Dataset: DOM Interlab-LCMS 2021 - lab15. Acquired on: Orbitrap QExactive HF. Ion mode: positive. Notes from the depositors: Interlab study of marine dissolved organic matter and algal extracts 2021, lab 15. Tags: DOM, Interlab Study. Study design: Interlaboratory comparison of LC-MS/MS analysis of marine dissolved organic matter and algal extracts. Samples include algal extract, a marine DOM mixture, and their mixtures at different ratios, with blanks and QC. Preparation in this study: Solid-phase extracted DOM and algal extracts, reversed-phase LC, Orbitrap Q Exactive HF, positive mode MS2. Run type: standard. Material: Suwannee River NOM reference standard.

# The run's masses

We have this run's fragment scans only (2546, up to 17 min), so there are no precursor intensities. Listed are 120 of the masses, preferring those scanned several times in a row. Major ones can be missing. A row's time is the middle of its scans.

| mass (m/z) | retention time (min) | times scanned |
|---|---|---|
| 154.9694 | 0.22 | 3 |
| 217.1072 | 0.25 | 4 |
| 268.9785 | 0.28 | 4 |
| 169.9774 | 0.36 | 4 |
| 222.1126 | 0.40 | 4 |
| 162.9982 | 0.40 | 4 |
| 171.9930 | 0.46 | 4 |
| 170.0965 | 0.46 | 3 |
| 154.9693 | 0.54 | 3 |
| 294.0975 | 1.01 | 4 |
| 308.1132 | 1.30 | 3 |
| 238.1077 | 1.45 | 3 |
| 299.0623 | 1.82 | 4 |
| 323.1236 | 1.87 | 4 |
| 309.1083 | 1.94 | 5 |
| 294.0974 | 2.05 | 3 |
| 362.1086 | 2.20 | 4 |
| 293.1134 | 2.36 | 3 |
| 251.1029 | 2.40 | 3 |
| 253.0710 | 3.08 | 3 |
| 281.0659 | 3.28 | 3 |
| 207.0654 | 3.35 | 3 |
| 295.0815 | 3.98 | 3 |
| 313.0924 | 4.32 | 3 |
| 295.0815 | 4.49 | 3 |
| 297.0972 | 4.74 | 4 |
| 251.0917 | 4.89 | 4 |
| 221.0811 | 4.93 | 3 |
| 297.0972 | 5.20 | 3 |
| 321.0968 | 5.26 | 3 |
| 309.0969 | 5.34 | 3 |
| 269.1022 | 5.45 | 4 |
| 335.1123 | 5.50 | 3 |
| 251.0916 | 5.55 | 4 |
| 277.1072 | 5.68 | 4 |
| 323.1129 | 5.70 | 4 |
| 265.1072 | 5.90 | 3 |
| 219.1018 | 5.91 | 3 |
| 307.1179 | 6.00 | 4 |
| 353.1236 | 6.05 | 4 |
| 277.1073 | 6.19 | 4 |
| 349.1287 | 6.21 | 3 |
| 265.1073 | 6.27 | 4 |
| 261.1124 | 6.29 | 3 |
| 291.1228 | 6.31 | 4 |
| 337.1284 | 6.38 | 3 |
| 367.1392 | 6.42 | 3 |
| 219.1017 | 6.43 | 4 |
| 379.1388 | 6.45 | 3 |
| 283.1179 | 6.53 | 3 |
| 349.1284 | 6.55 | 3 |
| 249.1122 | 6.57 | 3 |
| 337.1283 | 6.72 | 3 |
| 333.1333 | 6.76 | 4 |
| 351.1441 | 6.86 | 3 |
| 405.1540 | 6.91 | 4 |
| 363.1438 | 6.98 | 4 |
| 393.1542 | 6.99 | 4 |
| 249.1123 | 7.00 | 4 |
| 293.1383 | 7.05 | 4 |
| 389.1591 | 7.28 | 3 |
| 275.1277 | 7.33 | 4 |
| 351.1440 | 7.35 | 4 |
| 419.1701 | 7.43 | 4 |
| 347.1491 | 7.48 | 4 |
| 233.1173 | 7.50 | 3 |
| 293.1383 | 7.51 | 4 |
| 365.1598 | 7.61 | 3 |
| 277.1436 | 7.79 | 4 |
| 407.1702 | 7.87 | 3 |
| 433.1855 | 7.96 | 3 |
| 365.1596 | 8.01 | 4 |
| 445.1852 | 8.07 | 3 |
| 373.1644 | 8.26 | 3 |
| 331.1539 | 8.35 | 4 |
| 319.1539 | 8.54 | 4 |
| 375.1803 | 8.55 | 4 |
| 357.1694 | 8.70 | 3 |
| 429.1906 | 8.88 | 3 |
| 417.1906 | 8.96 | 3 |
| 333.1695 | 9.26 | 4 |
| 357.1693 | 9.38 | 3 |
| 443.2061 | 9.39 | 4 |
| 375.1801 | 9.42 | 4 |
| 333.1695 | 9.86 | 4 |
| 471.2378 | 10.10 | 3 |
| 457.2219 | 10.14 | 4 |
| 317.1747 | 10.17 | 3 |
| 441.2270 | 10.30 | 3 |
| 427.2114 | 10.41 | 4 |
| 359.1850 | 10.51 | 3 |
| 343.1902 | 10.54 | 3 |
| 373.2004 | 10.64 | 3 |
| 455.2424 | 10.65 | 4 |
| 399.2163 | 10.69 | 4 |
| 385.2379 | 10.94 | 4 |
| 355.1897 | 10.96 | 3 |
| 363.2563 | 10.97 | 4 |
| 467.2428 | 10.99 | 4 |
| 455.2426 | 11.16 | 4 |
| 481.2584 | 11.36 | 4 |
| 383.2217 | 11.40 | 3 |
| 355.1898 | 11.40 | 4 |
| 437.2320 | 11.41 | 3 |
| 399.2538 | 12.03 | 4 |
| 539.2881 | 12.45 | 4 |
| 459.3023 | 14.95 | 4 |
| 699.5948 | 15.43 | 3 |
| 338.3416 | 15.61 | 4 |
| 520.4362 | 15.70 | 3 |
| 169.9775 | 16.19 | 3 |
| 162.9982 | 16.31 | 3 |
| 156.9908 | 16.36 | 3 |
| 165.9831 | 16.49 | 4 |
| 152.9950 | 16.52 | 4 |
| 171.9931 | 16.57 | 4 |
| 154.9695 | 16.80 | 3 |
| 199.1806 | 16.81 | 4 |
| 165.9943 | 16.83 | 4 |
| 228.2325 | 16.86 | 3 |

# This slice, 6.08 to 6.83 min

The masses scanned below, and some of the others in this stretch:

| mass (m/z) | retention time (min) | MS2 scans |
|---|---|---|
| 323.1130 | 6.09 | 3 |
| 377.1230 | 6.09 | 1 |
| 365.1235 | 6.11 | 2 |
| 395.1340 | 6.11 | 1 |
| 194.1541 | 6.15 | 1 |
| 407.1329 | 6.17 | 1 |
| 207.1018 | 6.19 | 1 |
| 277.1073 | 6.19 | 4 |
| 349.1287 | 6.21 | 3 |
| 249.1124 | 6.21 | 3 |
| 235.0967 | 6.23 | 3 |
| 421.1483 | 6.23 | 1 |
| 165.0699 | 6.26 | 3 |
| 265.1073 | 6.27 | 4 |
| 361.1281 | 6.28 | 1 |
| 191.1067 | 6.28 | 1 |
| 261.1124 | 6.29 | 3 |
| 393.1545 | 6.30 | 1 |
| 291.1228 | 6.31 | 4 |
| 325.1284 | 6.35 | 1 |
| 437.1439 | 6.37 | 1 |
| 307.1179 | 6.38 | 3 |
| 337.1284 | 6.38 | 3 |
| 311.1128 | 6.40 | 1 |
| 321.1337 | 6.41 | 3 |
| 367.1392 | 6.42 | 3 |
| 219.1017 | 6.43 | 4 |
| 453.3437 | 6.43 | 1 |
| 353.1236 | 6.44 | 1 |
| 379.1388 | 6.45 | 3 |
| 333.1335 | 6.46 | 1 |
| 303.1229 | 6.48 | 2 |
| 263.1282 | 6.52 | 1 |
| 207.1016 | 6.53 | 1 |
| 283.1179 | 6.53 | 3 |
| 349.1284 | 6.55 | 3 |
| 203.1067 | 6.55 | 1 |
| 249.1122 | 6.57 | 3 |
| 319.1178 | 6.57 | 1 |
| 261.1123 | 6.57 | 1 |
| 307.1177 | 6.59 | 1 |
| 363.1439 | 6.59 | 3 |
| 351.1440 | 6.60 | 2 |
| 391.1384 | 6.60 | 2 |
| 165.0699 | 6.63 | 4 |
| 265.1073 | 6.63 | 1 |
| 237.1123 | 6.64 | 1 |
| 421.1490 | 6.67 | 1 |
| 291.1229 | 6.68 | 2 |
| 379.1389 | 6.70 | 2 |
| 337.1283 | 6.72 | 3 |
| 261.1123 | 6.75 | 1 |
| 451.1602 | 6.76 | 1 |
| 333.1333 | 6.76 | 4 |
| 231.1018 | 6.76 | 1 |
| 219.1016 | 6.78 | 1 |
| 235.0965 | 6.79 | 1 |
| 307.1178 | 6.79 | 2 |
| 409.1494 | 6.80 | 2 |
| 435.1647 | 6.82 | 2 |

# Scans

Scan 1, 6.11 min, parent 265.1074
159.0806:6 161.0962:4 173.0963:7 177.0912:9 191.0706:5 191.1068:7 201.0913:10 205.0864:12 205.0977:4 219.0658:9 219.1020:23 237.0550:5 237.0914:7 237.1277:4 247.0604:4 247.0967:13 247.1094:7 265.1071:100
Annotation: Ion formula C14H17O5+; adduct and structure open. (p = 1.00).
Assigned peaks:
- 265.1071 precursor
- 247.0967 C14H15O4+
- 219.1020 C13H15O3+
- 219.0658 C12H11O4+
- 205.0864 C12H13O3+
- 201.0913 C13H13O2+
- 191.1068 C12H15O2+
- 191.0706 C11H11O3+
- 177.0912 C11H13O2+
- 173.0963 C12H13O+
- 161.0962 C11H13O+
- 159.0806 C11H11O+

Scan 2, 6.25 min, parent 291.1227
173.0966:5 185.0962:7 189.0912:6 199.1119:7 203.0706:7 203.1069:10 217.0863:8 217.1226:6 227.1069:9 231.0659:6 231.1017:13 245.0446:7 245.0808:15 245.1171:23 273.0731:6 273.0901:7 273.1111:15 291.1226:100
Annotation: Likely formula C16H18O5 ([M+H]+, ion C16H19O5+). (p = 0.85).
Assigned peaks:
- 291.1226 precursor
- 231.1017 C14H15O3+
- 231.0659 C13H11O4+
- 227.1069 C15H15O2+
- 217.1226 C14H17O2+
- 217.0863 C13H13O3+
- 203.1069 C13H15O2+
- 203.0706 C12H11O3+
- 199.1119 C14H15O+
- 189.0912 C12H13O2+
- 185.0962 C13H13O+
- 173.0966 C12H13O+

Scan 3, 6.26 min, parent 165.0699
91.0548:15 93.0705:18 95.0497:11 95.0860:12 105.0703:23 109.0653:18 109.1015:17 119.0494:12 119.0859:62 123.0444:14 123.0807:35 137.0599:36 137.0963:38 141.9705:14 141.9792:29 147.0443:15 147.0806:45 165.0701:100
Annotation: Small ions: 91.0548 C7H7+. Possible markers: 91.0548 (benzyl or tropylium).

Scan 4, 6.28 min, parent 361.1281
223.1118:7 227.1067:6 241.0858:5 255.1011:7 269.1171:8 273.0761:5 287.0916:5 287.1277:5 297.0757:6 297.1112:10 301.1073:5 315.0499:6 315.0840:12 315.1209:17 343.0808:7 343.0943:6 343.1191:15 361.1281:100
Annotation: Ion formula C19H21O7+; adduct and structure open.

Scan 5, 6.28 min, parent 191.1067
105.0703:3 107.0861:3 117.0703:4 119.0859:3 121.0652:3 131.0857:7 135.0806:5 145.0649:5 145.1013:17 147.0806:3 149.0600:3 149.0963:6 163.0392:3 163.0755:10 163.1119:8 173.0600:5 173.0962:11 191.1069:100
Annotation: Ion formula C12H15O2+; adduct and structure open. (p = 1.00).
Assigned peaks:
- 191.1069 precursor
- 173.0962 C12H13O+
- 163.1119 C11H15O+
- 163.0755 C10H11O2+
- 149.0963 C10H13O+
- 149.0600 C9H9O2+
- 147.0806 C10H11O+
- 145.1013 C11H13+
- 145.0649 C10H9O+
- 135.0806 C9H11O+
- 131.0857 C10H11+
- 121.0652 C8H9O+
- 119.0859 C9H11+
- 117.0703 C9H9+
- 107.0861 C8H11+
- 105.0703 C8H9+

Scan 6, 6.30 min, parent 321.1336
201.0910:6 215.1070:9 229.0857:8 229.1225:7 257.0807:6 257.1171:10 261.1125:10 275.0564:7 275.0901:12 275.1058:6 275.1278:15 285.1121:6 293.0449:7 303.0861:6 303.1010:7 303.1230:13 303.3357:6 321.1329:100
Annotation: Likely formula C17H20O6 ([M+H]+, ion C17H21O6+).

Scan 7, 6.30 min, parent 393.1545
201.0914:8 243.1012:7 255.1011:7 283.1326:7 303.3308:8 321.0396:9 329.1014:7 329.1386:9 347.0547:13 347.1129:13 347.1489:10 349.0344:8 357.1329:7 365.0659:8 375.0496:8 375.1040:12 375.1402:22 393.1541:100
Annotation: Ion formula probably C20H25O8+.

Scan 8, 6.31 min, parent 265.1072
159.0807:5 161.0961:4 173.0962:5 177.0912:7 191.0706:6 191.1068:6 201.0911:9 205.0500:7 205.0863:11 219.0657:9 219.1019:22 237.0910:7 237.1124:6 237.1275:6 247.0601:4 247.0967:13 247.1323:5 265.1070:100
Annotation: Ion formula C14H17O5+; adduct and structure open. (p = 1.00).
Assigned peaks:
- 265.1070 precursor
- 247.0967 C14H15O4+
- 237.1124 C13H17O4+
- 219.1019 C13H15O3+
- 219.0657 C12H11O4+
- 205.0863 C12H13O3+
- 205.0500 C11H9O4+
- 201.0911 C13H13O2+
- 191.1068 C12H15O2+
- 191.0706 C11H11O3+
- 177.0912 C11H13O2+
- 173.0962 C12H13O+
- 161.0961 C11H13O+
- 159.0807 C11H11O+

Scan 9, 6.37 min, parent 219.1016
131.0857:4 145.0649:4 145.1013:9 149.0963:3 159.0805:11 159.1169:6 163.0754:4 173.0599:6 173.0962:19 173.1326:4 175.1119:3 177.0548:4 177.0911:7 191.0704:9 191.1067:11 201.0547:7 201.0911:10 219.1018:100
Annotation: Ion formula C13H15O3+; adduct and structure open. (p = 1.00).
Assigned peaks:
- 219.1018 precursor
- 201.0911 C13H13O2+
- 191.1067 C12H15O2+
- 191.0704 C11H11O3+
- 177.0911 C11H13O2+
- 177.0548 C10H9O3+
- 175.1119 C12H15O+
- 173.0962 C12H13O+
- 173.0599 C11H9O2+
- 163.0754 C10H11O2+
- 159.0805 C11H11O+
- 149.0963 C10H13O+
- 145.1013 C11H13+
- 145.0649 C10H9O+
- 131.0857 C10H11+

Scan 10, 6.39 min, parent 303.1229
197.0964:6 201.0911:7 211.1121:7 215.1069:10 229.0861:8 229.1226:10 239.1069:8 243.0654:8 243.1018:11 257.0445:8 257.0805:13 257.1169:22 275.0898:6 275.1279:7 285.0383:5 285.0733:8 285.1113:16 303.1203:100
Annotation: Mass differences fit CO to 275.1279, C2H4O2 to 243.1018, CH2O2 + H2O to 239.1069, C2H2O3 to 229.1226.

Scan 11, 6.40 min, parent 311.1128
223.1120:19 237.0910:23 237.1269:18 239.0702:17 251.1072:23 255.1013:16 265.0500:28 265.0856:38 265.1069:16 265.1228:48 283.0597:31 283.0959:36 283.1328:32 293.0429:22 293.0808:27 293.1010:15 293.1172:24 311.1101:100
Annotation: Ion formula probably C15H19O7+. This spectrum alone may not be enough to confirm it.

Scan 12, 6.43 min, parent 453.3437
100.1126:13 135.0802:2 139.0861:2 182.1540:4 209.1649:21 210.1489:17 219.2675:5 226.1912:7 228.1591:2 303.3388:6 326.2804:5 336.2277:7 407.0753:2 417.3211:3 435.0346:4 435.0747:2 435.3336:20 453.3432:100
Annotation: Ion formula C24H45N4O4+; adduct and structure open. (p = 1.00). Likely class: Lactams.
Assigned peaks:
- 453.3432 precursor
- 435.3336 C24H43N4O3+
- 326.2804 C18H36N3O2+
- 210.1489 C12H20NO2+
- 209.1649 C12H21N2O+
- 182.1540 C11H20NO+
- 135.0802 C9H11O+
- 100.1126 C6H14N+

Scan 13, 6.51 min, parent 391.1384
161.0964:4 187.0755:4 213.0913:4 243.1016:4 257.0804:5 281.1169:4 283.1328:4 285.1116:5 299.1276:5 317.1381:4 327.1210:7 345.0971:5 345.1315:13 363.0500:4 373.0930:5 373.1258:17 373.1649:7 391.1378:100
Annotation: Mass differences fit C2H6O to 345.0971.

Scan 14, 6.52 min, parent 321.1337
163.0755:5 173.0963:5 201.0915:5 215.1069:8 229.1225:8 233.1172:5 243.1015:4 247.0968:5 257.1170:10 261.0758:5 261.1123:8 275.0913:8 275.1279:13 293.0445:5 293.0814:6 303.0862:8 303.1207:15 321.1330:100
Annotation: Likely formula C17H20O6 ([M+H]+, ion C17H21O6+). (p = 0.87).
Assigned peaks:
- 321.1330 precursor
- 275.1279 C16H19O4+
- 261.1123 C15H17O4+
- 261.0758 C14H13O5+
- 247.0968 C14H15O4+
- 229.1225 C15H17O2+
- 215.1069 C14H15O2+
- 201.0915 C13H13O2+
- 173.0963 C12H13O+
- 163.0755 C10H11O2+

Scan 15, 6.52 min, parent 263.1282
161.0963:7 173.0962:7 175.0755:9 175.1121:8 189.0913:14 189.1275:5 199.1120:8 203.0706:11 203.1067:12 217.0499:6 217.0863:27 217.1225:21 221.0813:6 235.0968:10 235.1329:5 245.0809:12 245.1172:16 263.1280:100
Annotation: Ion formula C15H19O4+; adduct and structure open. (p = 1.00).
Assigned peaks:
- 263.1280 precursor
- 235.1329 C14H19O3+
- 235.0968 C13H15O4+
- 221.0813 C12H13O4+
- 217.1225 C14H17O2+
- 217.0863 C13H13O3+
- 203.1067 C13H15O2+
- 203.0706 C12H11O3+
- 199.1120 C14H15O+
- 189.1275 C13H17O+
- 189.0913 C12H13O2+
- 175.1121 C12H15O+
- 175.0755 C11H11O2+
- 173.0962 C12H13O+
- 161.0963 C11H13O+

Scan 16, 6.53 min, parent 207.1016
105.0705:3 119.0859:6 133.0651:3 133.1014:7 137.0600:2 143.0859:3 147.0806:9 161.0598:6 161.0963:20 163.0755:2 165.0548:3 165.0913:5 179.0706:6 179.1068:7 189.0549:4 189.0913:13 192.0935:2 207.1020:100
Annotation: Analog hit: Terrecyclic Acid | C=C1C(=O)CC2C3CCC(C(=O)O)C12CC3(C)C | [M+H]+ | delta -42.0470 | -C3H6. (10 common, 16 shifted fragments) That gives C12H14O3 ([M+H]+). Treat the relationship as a lead only.
Assigned peaks:
- 207.1020 precursor
- 189.0913 C12H13O2+
- 179.1068 C11H15O2+
- 179.0706 C10H11O3+
- 165.0913 C10H13O2+
- 161.0963 C11H13O+
- 147.0806 C10H11O+
- 143.0859 C11H11+
- 133.1014 C10H13+
- 133.0651 C9H9O+
- 119.0859 C9H11+
- 105.0705 C8H9+

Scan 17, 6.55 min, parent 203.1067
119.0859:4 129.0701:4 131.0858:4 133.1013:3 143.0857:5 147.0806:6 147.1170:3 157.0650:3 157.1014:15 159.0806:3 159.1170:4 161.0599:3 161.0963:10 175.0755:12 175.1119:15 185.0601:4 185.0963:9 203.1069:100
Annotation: Ion formula C13H15O2+; adduct and structure open. (p = 1.00).
Assigned peaks:
- 203.1069 precursor
- 185.0963 C13H13O+
- 175.1119 C12H15O+
- 175.0755 C11H11O2+
- 161.0963 C11H13O+
- 161.0599 C10H9O2+
- 159.1170 C12H15+
- 159.0806 C11H11O+
- 157.1014 C12H13+
- 157.0650 C11H9O+
- 147.1170 C11H15+
- 147.0806 C10H11O+
- 143.0857 C11H11+
- 133.1013 C10H13+
- 131.0858 C10H11+
- 129.0701 C10H9+
- 119.0859 C9H11+

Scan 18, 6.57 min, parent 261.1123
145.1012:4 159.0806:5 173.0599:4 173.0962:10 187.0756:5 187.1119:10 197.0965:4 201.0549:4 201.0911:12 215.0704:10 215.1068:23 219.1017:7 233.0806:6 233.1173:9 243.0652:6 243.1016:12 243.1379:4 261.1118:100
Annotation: Ion formula C15H17O4+; adduct and structure open. (p = 1.00).
Assigned peaks:
- 261.1118 precursor
- 243.1016 C15H15O3+
- 233.1173 C14H17O3+
- 219.1017 C13H15O3+
- 215.1068 C14H15O2+
- 215.0704 C13H11O3+
- 201.0911 C13H13O2+
- 201.0549 C12H9O3+
- 197.0965 C14H13O+
- 187.1119 C13H15O+
- 187.0756 C12H11O2+
- 173.0962 C12H13O+
- 173.0599 C11H9O2+
- 159.0806 C11H11O+
- 145.1012 C11H13+

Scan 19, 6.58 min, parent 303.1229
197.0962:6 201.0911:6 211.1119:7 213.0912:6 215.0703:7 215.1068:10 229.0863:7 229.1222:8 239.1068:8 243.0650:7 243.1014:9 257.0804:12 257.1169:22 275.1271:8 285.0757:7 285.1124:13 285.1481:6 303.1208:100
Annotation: Mass differences fit H2O to 285.1124, CH2O2 + H2O to 239.1068.

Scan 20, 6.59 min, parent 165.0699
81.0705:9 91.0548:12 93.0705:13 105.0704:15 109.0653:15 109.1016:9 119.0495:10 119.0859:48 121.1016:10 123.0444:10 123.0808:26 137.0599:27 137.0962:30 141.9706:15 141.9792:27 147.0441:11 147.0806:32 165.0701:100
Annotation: Small ions: 91.0548 C7H7+. Possible markers: 91.0548 (benzyl or tropylium).

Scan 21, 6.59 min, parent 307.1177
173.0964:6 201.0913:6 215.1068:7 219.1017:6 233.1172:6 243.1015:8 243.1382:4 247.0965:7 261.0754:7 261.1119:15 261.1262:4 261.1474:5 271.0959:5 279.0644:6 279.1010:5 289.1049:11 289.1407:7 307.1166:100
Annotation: Mass differences fit C2H4O2 to 247.0965, CH2O2 + H2O to 243.1015, C2H2O3 to 233.1172.

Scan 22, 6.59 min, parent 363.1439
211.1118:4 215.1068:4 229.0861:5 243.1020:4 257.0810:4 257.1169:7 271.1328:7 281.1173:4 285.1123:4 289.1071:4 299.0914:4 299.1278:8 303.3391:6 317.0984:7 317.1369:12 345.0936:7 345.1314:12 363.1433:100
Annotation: Likely formula C19H22O7 ([M+H]+, ion C19H23O7+).

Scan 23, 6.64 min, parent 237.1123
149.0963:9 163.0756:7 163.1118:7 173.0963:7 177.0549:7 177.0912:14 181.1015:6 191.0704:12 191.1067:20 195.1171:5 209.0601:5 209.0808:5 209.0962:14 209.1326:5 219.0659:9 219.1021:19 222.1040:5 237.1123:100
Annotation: Ion formula C13H17O4+; adduct and structure open. (p = 0.99).
Assigned peaks:
- 237.1123 precursor
- 219.1021 C13H15O3+
- 209.0808 C11H13O4+
- 191.1067 C12H15O2+
- 191.0704 C11H11O3+
- 177.0912 C11H13O2+
- 177.0549 C10H9O3+
- 173.0963 C12H13O+
- 163.1118 C11H15O+
- 163.0756 C10H11O2+
- 149.0963 C10H13O+
Chance of each structure for C13H16O4 [M+H]+:
- 0.18 CC12CCC(=O)C(CCC(=O)O)=C1CCC2=O
- 0.10 CC1(C)CC(=O)C2=C(C1)OC1OC(=O)CC21C
- 0.08 CC1(C)CCC(=O)C2=C1C(=O)C(CC(=O)O)C2
- 0.05 CC1(C)CCC(=O)C2=C1C(=O)CC2CC(=O)O
- 0.59 not listed

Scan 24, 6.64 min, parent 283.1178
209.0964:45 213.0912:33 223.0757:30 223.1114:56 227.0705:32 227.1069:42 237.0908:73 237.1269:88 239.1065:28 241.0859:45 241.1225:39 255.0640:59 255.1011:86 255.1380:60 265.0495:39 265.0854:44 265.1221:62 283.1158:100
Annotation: Ion formula C14H19O6+; adduct and structure open. Another ion of the same compound would help confirm this.

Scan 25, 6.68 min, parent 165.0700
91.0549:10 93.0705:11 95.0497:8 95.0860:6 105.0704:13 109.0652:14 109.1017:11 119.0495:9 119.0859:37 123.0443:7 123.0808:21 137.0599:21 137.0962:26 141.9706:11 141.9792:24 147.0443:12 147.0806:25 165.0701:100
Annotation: Small ions: 91.0549 C7H7+. Possible markers: 91.0549 (benzyl or tropylium).

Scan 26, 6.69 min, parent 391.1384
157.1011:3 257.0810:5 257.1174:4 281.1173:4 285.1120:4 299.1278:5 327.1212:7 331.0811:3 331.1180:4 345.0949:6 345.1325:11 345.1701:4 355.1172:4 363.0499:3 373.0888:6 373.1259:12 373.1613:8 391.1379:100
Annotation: Mass differences fit C2H4O2 to 331.1180.

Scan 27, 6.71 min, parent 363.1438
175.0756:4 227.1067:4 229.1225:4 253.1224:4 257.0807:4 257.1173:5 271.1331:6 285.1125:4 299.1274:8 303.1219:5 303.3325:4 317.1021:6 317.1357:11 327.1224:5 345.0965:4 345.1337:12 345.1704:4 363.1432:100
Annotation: Likely formula C19H22O7 ([M+H]+, ion C19H23O7+).

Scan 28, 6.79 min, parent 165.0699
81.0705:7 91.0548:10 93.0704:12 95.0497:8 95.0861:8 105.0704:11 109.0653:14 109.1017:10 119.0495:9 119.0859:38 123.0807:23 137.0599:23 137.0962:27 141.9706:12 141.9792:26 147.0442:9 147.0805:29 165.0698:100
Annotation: Small ions: 91.0548 C7H7+. Possible markers: 91.0548 (benzyl or tropylium).

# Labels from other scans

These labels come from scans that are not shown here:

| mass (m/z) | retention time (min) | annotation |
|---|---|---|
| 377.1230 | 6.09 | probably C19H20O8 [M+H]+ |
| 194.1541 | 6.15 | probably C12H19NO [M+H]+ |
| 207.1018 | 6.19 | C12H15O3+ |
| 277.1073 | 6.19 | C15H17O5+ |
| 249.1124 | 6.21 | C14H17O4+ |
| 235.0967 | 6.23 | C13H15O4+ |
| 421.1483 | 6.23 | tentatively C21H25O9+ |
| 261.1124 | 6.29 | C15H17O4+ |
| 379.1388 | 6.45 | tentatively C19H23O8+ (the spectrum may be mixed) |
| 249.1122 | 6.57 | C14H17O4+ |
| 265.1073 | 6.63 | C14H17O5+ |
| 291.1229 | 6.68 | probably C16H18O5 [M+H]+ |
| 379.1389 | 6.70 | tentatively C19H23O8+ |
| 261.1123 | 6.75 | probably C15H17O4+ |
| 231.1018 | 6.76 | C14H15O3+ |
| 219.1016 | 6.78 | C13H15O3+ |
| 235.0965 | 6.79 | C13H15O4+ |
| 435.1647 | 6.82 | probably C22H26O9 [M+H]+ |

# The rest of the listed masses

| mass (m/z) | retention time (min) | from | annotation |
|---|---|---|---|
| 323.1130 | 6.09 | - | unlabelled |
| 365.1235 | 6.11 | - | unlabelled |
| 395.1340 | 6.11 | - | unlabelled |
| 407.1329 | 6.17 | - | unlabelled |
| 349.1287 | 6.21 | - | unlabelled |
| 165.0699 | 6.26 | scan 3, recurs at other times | unlabelled (perhaps background, or a peak's tail) |
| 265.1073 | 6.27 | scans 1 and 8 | C14H17O5+ |
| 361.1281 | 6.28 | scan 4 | probably C19H21O7+ |
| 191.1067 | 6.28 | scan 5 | C12H15O2+ |
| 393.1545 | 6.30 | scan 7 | tentatively C20H25O8+ |
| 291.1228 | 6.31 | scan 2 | probably C16H18O5 [M+H]+ |
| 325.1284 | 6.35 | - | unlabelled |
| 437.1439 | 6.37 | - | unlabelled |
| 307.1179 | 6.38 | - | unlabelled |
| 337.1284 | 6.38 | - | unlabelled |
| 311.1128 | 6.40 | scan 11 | tentatively C15H19O7+ |
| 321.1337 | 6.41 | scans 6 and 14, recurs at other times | probably C17H20O6 [M+H]+ (perhaps background, or a peak's tail) |
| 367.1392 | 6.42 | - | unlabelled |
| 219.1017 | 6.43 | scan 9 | C13H15O3+ |
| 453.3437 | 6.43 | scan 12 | C24H45N4O4+ |
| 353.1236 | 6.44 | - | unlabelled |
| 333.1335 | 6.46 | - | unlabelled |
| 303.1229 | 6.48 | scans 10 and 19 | unlabelled |
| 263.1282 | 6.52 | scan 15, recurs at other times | C15H19O4+ (perhaps background, or a peak's tail) |
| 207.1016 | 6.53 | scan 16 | probably C12H14O3 [M+H]+ |
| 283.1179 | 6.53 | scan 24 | probably C14H19O6+ |
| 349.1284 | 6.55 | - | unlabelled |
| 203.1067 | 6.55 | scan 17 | C13H15O2+ |
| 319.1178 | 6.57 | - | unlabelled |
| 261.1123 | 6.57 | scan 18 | C15H17O4+ |
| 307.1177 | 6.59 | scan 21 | unlabelled |
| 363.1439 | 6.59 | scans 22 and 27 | probably C19H22O7 [M+H]+ |
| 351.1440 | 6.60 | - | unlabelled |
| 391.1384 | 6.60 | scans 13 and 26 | unlabelled |
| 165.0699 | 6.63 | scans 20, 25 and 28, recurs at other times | unlabelled (perhaps background, or a peak's tail) |
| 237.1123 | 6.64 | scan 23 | C13H17O4+ |
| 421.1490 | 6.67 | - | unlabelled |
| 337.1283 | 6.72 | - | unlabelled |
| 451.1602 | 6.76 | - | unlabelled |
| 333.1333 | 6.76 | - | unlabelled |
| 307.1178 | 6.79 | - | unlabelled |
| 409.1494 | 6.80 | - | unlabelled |